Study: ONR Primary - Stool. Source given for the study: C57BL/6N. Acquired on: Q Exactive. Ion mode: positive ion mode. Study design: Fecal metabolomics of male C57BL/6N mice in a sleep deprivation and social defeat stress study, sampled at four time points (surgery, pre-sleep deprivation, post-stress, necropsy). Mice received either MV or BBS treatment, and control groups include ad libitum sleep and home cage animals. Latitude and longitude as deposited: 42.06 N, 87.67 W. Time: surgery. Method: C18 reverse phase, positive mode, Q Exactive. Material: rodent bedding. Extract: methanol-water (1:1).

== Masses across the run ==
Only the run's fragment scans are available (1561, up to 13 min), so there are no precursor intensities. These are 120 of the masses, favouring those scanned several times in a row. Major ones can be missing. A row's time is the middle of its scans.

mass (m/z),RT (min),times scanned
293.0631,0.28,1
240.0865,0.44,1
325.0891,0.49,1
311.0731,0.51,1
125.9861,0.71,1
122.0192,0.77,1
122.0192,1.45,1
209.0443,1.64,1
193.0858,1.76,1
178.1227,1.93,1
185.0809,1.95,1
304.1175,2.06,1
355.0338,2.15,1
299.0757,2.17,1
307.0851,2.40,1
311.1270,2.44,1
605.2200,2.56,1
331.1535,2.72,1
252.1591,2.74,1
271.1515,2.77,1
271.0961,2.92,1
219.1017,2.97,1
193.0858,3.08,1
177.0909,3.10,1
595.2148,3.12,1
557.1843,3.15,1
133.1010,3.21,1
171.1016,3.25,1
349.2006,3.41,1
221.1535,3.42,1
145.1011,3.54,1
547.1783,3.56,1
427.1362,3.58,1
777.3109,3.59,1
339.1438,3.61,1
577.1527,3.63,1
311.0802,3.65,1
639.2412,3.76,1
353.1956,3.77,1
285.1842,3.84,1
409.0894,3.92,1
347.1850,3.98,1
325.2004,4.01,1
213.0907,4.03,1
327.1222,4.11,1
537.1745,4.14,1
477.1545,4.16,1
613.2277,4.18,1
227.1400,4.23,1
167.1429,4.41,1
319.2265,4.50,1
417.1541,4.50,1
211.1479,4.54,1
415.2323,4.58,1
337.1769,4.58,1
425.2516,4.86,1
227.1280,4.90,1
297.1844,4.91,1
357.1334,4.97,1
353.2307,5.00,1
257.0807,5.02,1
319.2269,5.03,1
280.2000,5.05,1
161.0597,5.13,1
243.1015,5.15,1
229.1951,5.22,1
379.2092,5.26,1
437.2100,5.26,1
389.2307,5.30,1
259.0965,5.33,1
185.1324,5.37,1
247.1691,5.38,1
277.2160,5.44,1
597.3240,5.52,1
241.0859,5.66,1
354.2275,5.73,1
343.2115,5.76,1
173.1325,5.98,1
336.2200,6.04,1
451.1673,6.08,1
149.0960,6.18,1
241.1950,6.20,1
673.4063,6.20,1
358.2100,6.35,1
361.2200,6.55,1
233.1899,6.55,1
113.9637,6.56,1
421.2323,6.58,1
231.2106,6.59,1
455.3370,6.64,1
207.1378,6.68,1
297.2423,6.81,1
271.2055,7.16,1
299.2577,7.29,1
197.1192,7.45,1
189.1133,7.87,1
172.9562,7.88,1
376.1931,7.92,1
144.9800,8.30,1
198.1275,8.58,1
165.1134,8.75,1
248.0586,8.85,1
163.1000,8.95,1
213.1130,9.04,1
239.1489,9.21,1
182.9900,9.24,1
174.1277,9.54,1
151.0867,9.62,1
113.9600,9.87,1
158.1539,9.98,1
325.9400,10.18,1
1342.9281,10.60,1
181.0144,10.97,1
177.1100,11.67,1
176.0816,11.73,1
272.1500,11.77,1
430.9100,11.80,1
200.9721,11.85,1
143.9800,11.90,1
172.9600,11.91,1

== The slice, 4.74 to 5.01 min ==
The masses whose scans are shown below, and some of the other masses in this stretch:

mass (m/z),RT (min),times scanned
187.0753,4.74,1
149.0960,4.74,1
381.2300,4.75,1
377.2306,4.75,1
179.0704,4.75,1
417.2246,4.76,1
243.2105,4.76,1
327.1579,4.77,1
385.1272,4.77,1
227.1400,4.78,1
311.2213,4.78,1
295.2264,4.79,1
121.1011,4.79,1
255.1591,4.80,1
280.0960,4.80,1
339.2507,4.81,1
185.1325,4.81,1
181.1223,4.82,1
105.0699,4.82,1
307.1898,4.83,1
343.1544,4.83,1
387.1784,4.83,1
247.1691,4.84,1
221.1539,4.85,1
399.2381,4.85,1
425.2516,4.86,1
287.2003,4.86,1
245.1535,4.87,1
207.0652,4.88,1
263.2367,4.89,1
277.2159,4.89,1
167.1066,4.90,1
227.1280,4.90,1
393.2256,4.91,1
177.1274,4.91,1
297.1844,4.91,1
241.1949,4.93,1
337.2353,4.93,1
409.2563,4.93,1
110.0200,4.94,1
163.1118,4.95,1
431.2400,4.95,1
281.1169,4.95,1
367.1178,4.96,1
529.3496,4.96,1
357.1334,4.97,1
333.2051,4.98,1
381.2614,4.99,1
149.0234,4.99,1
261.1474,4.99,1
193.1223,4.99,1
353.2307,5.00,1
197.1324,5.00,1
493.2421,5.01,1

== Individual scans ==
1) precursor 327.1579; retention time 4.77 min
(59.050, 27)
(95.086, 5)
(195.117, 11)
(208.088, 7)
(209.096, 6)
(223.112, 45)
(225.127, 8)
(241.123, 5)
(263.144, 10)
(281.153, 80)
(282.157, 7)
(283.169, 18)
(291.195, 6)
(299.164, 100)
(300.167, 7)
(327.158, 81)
The ion is C20H23O4+. Estimated probability 1.00.
Peak assignments:
  59.050 C3H7O+
  95.086 C7H11+
  195.117 C15H15+
  209.096 C15H13O+
  223.112 C16H15O+
  225.127 C16H17O+
  241.123 C16H17O2+
  263.144 C19H19O+
  281.153 C19H21O2+
  283.169 C19H23O2+
  299.164 C19H23O3+
  327.158 C20H23O4+ precursor
Chance of each structure:
  CC12CCCC3(C)C1=C(OC2=O)C(=O)c1cc(C(C)(C)O)ccc13 as [M+H]+, p=0.32
  Cc1c2c3c(cc(=O)c1C)CCC14C(=O)OC(CC1C)C(C2)C34O as [M+H]+, p=0.06
  CC1(C(=O)O)CCCC2(C)C1=C(O)C(=O)c1cc(C(C)(C)O)ccc12 as [M+H-H2O]+, p=0.05
  Cc1cc(=O)c(C)c2c3c1CC1C4CC(C)C(CC2)(C(=O)O4)C31O as [M+H]+, p=0.05
  other, p=0.52

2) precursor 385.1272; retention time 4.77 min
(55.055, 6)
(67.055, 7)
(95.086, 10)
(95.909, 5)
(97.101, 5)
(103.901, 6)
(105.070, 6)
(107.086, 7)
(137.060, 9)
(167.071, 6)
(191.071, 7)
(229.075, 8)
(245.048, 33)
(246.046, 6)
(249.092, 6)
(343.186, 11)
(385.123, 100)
Low-mass fragments fit 137.060 C8H9O2+, 105.070 C8H9+, 97.101 C7H13+.

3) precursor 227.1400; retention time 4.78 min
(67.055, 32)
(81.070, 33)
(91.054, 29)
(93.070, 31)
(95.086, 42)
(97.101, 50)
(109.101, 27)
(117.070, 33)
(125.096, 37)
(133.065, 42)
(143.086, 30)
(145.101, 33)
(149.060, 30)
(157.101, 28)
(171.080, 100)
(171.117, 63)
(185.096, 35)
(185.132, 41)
Low-mass fragments fit 171.117 C13H15+, 157.101 C12H13+, 145.101 C11H13+, 125.096 C8H13O+, 117.070 C9H9+, 109.101 C8H13+, 97.101 C7H13+, 95.086 C7H11+, 93.070 C7H9+, 91.054 C7H7+, 81.070 C6H9+, 67.055 C5H7+.

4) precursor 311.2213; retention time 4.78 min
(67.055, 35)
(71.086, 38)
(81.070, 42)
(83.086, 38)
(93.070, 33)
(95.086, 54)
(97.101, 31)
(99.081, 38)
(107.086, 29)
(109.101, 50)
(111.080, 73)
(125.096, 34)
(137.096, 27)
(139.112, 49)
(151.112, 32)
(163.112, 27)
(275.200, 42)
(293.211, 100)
The ion is C18H31O4+. Estimated probability 1.00.
Peak assignments:
  67.055 C5H7+
  71.086 C5H11+
  81.070 C6H9+
  83.086 C6H11+
  93.070 C7H9+
  95.086 C7H11+
  97.101 C7H13+
  99.081 C6H11O+
  107.086 C8H11+
  109.101 C8H13+
  111.080 C7H11O+
  125.096 C8H13O+
  137.096 C9H13O+
  139.112 C9H15O+
  151.112 C10H15O+
  163.112 C11H15O+
  275.200 C18H27O2+
  293.211 C18H29O3+

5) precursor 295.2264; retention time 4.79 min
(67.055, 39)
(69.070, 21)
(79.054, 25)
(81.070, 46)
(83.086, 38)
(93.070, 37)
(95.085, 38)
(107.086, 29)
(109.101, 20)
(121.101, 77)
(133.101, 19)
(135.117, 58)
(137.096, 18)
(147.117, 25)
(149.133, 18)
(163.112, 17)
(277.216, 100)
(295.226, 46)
The ion is C18H31O3+. Estimated probability 1.00.
Peak assignments:
  67.055 C5H7+
  69.070 C5H9+
  79.054 C6H7+
  81.070 C6H9+
  83.086 C6H11+
  93.070 C7H9+
  95.085 C7H11+
  107.086 C8H11+
  109.101 C8H13+
  121.101 C9H13+
  133.101 C10H13+
  135.117 C10H15+
  137.096 C9H13O+
  147.117 C11H15+
  149.133 C11H17+
  163.112 C11H15O+
  277.216 C18H29O2+
  295.226 C18H31O3+ precursor

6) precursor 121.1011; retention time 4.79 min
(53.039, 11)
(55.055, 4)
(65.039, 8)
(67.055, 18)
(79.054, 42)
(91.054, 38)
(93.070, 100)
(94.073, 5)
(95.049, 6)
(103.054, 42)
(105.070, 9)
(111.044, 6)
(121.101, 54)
The ion is C9H13+. Estimated probability 1.00.
Peak assignments:
  53.039 C4H5+
  55.055 C4H7+
  65.039 C5H5+
  67.055 C5H7+
  79.054 C6H7+
  91.054 C7H7+
  93.070 C7H9+
  105.070 C8H9+
  121.101 C9H13+ precursor

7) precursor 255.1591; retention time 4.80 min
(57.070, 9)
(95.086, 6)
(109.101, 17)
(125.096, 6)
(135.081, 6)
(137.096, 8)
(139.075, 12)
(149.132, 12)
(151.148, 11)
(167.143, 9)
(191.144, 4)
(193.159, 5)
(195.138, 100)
C14H23O4+; most likely C14H22O4 as [M+H]+. No structure assigned. Estimated probability 0.90.
Peak assignments:
  57.070 C4H9+
  95.086 C7H11+
  109.101 C8H13+
  125.096 C8H13O+
  135.081 C9H11O+
  137.096 C9H13O+
  139.075 C8H11O2+
  149.132 C11H17+
  151.148 C11H19+
  167.143 C11H19O+
  191.144 C13H19O+
  193.159 C13H21O+
  195.138 C12H19O2+

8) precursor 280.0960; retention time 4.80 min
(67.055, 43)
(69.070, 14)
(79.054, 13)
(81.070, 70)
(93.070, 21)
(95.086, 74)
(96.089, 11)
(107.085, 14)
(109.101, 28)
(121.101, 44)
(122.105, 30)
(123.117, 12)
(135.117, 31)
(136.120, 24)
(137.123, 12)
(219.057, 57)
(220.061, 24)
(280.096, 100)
Low-mass fragments fit 123.117 C9H15+, 121.101 C9H13+, 109.101 C8H13+, 107.085 C8H11+, 95.086 C7H11+, 93.070 C7H9+, 81.070 C6H9+, 79.054 C6H7+, 69.070 C5H9+, 67.055 C5H7+.

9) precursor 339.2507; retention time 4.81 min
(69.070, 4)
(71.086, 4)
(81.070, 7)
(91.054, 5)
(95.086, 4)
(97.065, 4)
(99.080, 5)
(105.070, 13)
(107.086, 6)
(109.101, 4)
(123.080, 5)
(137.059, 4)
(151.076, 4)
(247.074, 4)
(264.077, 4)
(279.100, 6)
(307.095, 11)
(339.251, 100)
Low-mass fragments fit 123.080 C8H11O+, 109.101 C8H13+, 107.086 C8H11+, 105.070 C8H9+, 99.080 C6H11O+, 97.065 C6H9O+, 95.086 C7H11+, 91.054 C7H7+, 81.070 C6H9+, 71.086 C5H11+, 69.070 C5H9+.

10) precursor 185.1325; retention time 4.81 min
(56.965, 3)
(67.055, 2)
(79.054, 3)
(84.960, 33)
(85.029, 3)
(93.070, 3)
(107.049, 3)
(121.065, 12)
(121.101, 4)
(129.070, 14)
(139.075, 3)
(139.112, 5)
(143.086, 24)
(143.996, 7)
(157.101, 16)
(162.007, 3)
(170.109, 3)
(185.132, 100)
Ion formula probably C14H17+. Estimated probability 0.85.
Peak assignments:
  67.055 C5H7+
  79.054 C6H7+
  93.070 C7H9+
  121.101 C9H13+
  129.070 C10H9+
  143.086 C11H11+
  157.101 C12H13+
  185.132 C14H17+ precursor

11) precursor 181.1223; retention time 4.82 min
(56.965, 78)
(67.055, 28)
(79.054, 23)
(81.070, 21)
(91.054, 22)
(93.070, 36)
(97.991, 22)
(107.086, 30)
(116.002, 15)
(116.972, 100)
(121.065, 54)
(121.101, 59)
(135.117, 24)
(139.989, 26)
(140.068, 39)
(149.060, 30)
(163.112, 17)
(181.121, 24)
The ion is C11H17O2+. Estimated probability 0.99.
Peak assignments:
  67.055 C5H7+
  79.054 C6H7+
  81.070 C6H9+
  91.054 C7H7+
  93.070 C7H9+
  107.086 C8H11+
  121.065 C8H9O+
  121.101 C9H13+
  135.117 C10H15+
  163.112 C11H15O+
  181.121 C11H17O2+ precursor
Chance of each structure for C11H16O2 [M+H]+:
  Dihydroactinidiolide, CC1(C)CCCC2(C)OC(=O)C=C12, p=0.05
  O=C1CC2CCCC3CCCC32O1, p=0.05
  5,6,7a-trimethyl-3,3a,4,7-tetrahydro-1-benzofuran-2-one, CC1=C(C)CC2(C)OC(=O)CC2C1, p=0.03
  other, p=0.87

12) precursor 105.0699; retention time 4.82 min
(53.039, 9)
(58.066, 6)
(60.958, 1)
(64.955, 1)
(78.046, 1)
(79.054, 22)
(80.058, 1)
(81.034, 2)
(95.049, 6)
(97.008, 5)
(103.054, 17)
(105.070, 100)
The ion is C8H9+. This scan alone may not settle the call.

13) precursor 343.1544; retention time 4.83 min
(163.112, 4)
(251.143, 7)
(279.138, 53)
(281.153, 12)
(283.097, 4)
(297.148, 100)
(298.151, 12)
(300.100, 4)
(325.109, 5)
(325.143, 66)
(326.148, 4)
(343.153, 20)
The ion is C20H23O5+. Estimated probability 1.00.
Peak assignments:
  163.112 C11H15O+
  251.143 C18H19O+
  279.138 C19H19O2+
  281.153 C19H21O2+
  283.097 C17H15O4+
  297.148 C19H21O3+
  325.143 C20H21O4+
  343.153 C20H23O5+ precursor

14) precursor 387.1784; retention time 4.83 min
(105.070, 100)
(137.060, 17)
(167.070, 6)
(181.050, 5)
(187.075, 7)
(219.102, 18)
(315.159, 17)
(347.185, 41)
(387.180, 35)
Low-mass fragments fit 167.070 C9H11O3+, 137.060 C8H9O2+, 105.070 C8H9+.

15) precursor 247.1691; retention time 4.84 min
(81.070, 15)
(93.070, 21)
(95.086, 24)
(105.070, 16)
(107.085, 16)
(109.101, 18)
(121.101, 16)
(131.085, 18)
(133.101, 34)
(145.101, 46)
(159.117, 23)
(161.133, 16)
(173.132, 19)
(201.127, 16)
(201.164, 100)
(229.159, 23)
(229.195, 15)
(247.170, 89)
The ion is C16H23O2+. Estimated probability 1.00.
Peak assignments:
  81.070 C6H9+
  93.070 C7H9+
  95.086 C7H11+
  105.070 C8H9+
  107.085 C8H11+
  109.101 C8H13+
  121.101 C9H13+
  131.085 C10H11+
  133.101 C10H13+
  145.101 C11H13+
  159.117 C12H15+
  161.133 C12H17+
  173.132 C13H17+
  201.127 C14H17O+
  201.164 C15H21+
  229.159 C16H21O+
  247.170 C16H23O2+ precursor

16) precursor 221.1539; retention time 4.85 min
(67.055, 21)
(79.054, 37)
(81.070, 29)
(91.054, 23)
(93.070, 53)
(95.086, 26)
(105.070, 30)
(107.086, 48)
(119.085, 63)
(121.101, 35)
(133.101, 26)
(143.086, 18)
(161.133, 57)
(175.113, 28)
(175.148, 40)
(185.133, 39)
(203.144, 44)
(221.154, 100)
The ion is C14H21O2+. Estimated probability 1.00.
Peak assignments:
  67.055 C5H7+
  79.054 C6H7+
  81.070 C6H9+
  91.054 C7H7+
  93.070 C7H9+
  95.086 C7H11+
  105.070 C8H9+
  107.086 C8H11+
  119.085 C9H11+
  121.101 C9H13+
  133.101 C10H13+
  143.086 C11H11+
  161.133 C12H17+
  175.113 C12H15O+
  175.148 C13H19+
  185.133 C14H17+
  203.144 C14H19O+
  221.154 C14H21O2+ precursor

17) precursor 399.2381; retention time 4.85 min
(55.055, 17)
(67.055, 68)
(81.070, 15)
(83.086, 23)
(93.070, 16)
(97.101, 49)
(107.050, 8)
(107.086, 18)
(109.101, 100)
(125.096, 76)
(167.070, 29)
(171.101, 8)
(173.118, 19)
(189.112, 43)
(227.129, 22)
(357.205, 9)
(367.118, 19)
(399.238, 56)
Ion formula probably C21H35O7+. This scan alone may not settle the call. Estimated probability 0.66.
Peak assignments:
  55.055 C4H7+
  67.055 C5H7+
  81.070 C6H9+
  83.086 C6H11+
  93.070 C7H9+
  97.101 C7H13+
  107.050 C7H7O+
  107.086 C8H11+
  109.101 C8H13+
  125.096 C8H13O+
  167.070 C9H11O3+
  171.101 C9H15O3+
  173.118 C9H17O3+
  189.112 C9H17O4+
  399.238 C21H35O7+ precursor

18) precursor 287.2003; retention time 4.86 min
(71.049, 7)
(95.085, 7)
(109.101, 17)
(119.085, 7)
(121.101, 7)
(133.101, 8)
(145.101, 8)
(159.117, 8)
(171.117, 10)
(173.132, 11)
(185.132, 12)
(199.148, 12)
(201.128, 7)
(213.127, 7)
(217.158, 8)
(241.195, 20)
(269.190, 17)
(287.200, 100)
The ion is C19H27O2+. Estimated probability 1.00.
Peak assignments:
  71.049 C4H7O+
  95.085 C7H11+
  109.101 C8H13+
  119.085 C9H11+
  121.101 C9H13+
  133.101 C10H13+
  145.101 C11H13+
  159.117 C12H15+
  171.117 C13H15+
  173.132 C13H17+
  185.132 C14H17+
  199.148 C15H19+
  201.128 C14H17O+
  213.127 C15H17O+
  217.158 C15H21O+
  241.195 C18H25+
  269.190 C19H25O+
  287.200 C19H27O2+ precursor

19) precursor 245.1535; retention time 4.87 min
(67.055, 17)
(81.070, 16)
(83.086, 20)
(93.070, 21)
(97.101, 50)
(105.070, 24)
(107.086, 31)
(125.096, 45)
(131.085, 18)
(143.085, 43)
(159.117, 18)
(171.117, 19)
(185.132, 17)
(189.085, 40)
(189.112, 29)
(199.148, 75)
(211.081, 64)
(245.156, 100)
Losses from the precursor: CH2O2 to 199.148, C2H4O2 to 185.132. Low-mass fragments fit 171.117 C13H15+, 159.117 C12H15+, 143.085 C11H11+, 131.085 C10H11+, 125.096 C8H13O+, 107.086 C8H11+, 105.070 C8H9+, 97.101 C7H13+, 93.070 C7H9+, 83.086 C6H11+, 81.070 C6H9+, 67.055 C5H7+.

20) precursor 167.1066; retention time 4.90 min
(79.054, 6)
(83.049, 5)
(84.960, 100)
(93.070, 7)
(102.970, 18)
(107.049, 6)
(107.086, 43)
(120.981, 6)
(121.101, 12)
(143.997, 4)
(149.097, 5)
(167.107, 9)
The ion is C10H15O2+. Some main peaks are unassigned, so the spectrum may be mixed.

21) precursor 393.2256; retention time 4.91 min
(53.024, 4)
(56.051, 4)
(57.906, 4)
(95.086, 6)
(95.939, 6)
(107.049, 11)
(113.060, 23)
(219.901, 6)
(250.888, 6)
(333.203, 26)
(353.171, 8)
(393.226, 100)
Low-mass fragments fit 113.060 C6H9O2+, 107.049 C7H7O+, 95.086 C7H11+.

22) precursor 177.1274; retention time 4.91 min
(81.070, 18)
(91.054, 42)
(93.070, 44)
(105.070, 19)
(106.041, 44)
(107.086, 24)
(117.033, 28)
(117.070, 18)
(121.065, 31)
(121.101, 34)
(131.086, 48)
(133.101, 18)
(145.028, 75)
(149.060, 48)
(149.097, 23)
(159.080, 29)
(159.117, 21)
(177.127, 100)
The ion is C12H17O+. Estimated probability 1.00.
Peak assignments:
  81.070 C6H9+
  91.054 C7H7+
  93.070 C7H9+
  105.070 C8H9+
  106.041 C7H6O+•
  107.086 C8H11+
  117.070 C9H9+
  121.065 C8H9O+
  121.101 C9H13+
  131.086 C10H11+
  133.101 C10H13+
  149.097 C10H13O+
  159.117 C12H15+
  177.127 C12H17O+ precursor

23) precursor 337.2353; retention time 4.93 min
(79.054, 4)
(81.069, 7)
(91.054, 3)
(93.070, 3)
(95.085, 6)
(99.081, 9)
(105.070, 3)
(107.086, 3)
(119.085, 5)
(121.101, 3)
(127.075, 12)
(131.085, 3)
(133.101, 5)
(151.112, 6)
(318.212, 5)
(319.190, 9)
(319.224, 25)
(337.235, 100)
C18H34NaO4+; most likely C18H34O4 as [M+Na]+. No structure assigned. This scan alone may not settle the call. Estimated probability 0.80.
Peak assignments:
  79.054 C6H7+
  81.069 C6H9+
  91.054 C7H7+
  93.070 C7H9+
  95.085 C7H11+
  99.081 C6H11O+
  105.070 C8H9+
  107.086 C8H11+
  119.085 C9H11+
  121.101 C9H13+
  127.075 C7H11O2+
  131.085 C10H11+
  133.101 C10H13+
  151.112 C10H15O+
  319.224 C18H32NaO3+
  337.235 C18H34NaO4+ precursor

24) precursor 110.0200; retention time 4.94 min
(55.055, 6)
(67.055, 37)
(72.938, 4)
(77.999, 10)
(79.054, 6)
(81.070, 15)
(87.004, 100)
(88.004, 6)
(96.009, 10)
Unassigned.

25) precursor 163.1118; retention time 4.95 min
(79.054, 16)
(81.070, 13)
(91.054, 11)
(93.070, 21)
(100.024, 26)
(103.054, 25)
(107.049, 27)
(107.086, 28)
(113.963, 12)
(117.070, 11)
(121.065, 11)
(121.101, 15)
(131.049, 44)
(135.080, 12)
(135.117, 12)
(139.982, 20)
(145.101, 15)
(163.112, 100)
The ion is C11H15O+. Estimated probability 1.00.
Peak assignments:
  79.054 C6H7+
  81.070 C6H9+
  91.054 C7H7+
  93.070 C7H9+
  103.054 C8H7+
  107.049 C7H7O+
  107.086 C8H11+
  117.070 C9H9+
  121.065 C8H9O+
  121.101 C9H13+
  135.080 C9H11O+
  135.117 C10H15+
  145.101 C11H13+
  163.112 C11H15O+ precursor

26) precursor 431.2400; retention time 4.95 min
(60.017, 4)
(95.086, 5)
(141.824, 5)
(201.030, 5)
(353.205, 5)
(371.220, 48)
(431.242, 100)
The ion is C23H36NaO6+. Estimated probability 0.90.
Peak assignments:
  95.086 C7H11+
  371.220 C21H32NaO4+
  431.242 C23H36NaO6+ precursor

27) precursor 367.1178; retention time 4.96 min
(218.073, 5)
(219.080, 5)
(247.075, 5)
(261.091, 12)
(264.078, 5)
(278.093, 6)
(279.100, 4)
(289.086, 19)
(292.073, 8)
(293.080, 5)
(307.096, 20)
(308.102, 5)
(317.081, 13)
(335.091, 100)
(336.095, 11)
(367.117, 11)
C21H19O6+; most likely C21H18O6 as [M+H]+. No structure assigned. Estimated probability 0.79.
Peak assignments:
  219.080 C16H11O+
  247.075 C17H11O2+
  261.091 C18H13O2+
  289.086 C19H13O3+
  307.096 C19H15O4+
  317.081 C20H13O4+
  335.091 C20H15O5+
  367.117 C21H19O6+ precursor

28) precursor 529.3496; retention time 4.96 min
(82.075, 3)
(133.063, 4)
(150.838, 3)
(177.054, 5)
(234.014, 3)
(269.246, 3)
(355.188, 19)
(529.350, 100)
Ion formula probably C30H50NaO6+. Estimated probability 0.65.
Peak assignments:
  133.063 C7H10NaO+
  177.054 C10H9O3+
  234.014 C9H7NaO6+•
  355.188 C20H28NaO4+
  529.350 C30H50NaO6+ precursor

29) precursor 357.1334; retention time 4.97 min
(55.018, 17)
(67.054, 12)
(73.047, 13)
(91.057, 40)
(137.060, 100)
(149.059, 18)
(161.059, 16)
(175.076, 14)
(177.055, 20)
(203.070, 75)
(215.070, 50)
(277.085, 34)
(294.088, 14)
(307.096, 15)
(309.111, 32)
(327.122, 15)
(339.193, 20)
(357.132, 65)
Ion formula probably C20H21O6+. Estimated probability 0.80.
Peak assignments:
  55.018 C3H3O+
  67.054 C5H7+
  137.060 C8H9O2+
  149.059 C9H9O2+
  161.059 C10H9O2+
  175.076 C11H11O2+
  177.055 C10H9O3+
  203.070 C12H11O3+
  215.070 C13H11O3+
  277.085 C18H13O3+
  307.096 C19H15O4+
  309.111 C19H17O4+
  327.122 C19H19O5+
  357.132 C20H21O6+ precursor
Chance of each structure for C20H20O6 [M+H]+:
  Balanophonin, COc1cc(C2Oc3c(OC)cc(C=CC=O)cc3C2CO)ccc1O, p=0.22
  other, p=0.78

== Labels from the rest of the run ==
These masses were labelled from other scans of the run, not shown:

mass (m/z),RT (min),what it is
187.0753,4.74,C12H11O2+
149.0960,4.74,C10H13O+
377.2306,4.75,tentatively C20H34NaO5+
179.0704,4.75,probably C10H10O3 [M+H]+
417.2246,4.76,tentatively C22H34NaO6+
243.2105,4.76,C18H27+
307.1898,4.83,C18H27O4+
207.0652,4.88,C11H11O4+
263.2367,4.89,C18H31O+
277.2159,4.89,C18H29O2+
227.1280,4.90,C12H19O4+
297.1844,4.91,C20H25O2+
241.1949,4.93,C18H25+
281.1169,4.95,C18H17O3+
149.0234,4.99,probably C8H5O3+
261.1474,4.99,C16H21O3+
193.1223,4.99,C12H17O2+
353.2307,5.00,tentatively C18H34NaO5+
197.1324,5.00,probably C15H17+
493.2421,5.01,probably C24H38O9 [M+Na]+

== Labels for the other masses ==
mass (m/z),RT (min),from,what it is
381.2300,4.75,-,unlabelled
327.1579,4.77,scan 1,C20H23O4+
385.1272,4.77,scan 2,unlabelled
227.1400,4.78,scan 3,unlabelled
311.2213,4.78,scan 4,C18H31O4+
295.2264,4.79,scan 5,C18H31O3+
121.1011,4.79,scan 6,C9H13+
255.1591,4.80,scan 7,probably C14H22O4 [M+H]+
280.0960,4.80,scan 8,unlabelled
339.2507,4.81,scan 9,unlabelled
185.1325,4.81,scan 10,tentatively C14H17+
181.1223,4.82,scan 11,C11H17O2+
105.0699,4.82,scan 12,probably C8H9+
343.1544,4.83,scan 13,C20H23O5+
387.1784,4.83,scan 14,unlabelled
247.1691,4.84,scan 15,C16H23O2+
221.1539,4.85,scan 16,C14H21O2+
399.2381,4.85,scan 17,tentatively C21H35O7+
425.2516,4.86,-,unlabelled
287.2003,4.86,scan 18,C19H27O2+
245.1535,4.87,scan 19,unlabelled
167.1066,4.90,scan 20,probably C10H15O2+ (the spectrum may be mixed)
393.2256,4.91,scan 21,unlabelled
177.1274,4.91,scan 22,C12H17O+
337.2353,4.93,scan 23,probably C18H34O4 [M+Na]+
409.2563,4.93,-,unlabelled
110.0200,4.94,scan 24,unlabelled
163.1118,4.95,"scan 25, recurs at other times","C11H15O+ (perhaps background, or a peak's tail)"
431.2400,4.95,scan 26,C23H36NaO6+
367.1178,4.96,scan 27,probably C21H18O6 [M+H]+
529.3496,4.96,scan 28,tentatively C30H50NaO6+
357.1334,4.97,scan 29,tentatively C20H21O6+
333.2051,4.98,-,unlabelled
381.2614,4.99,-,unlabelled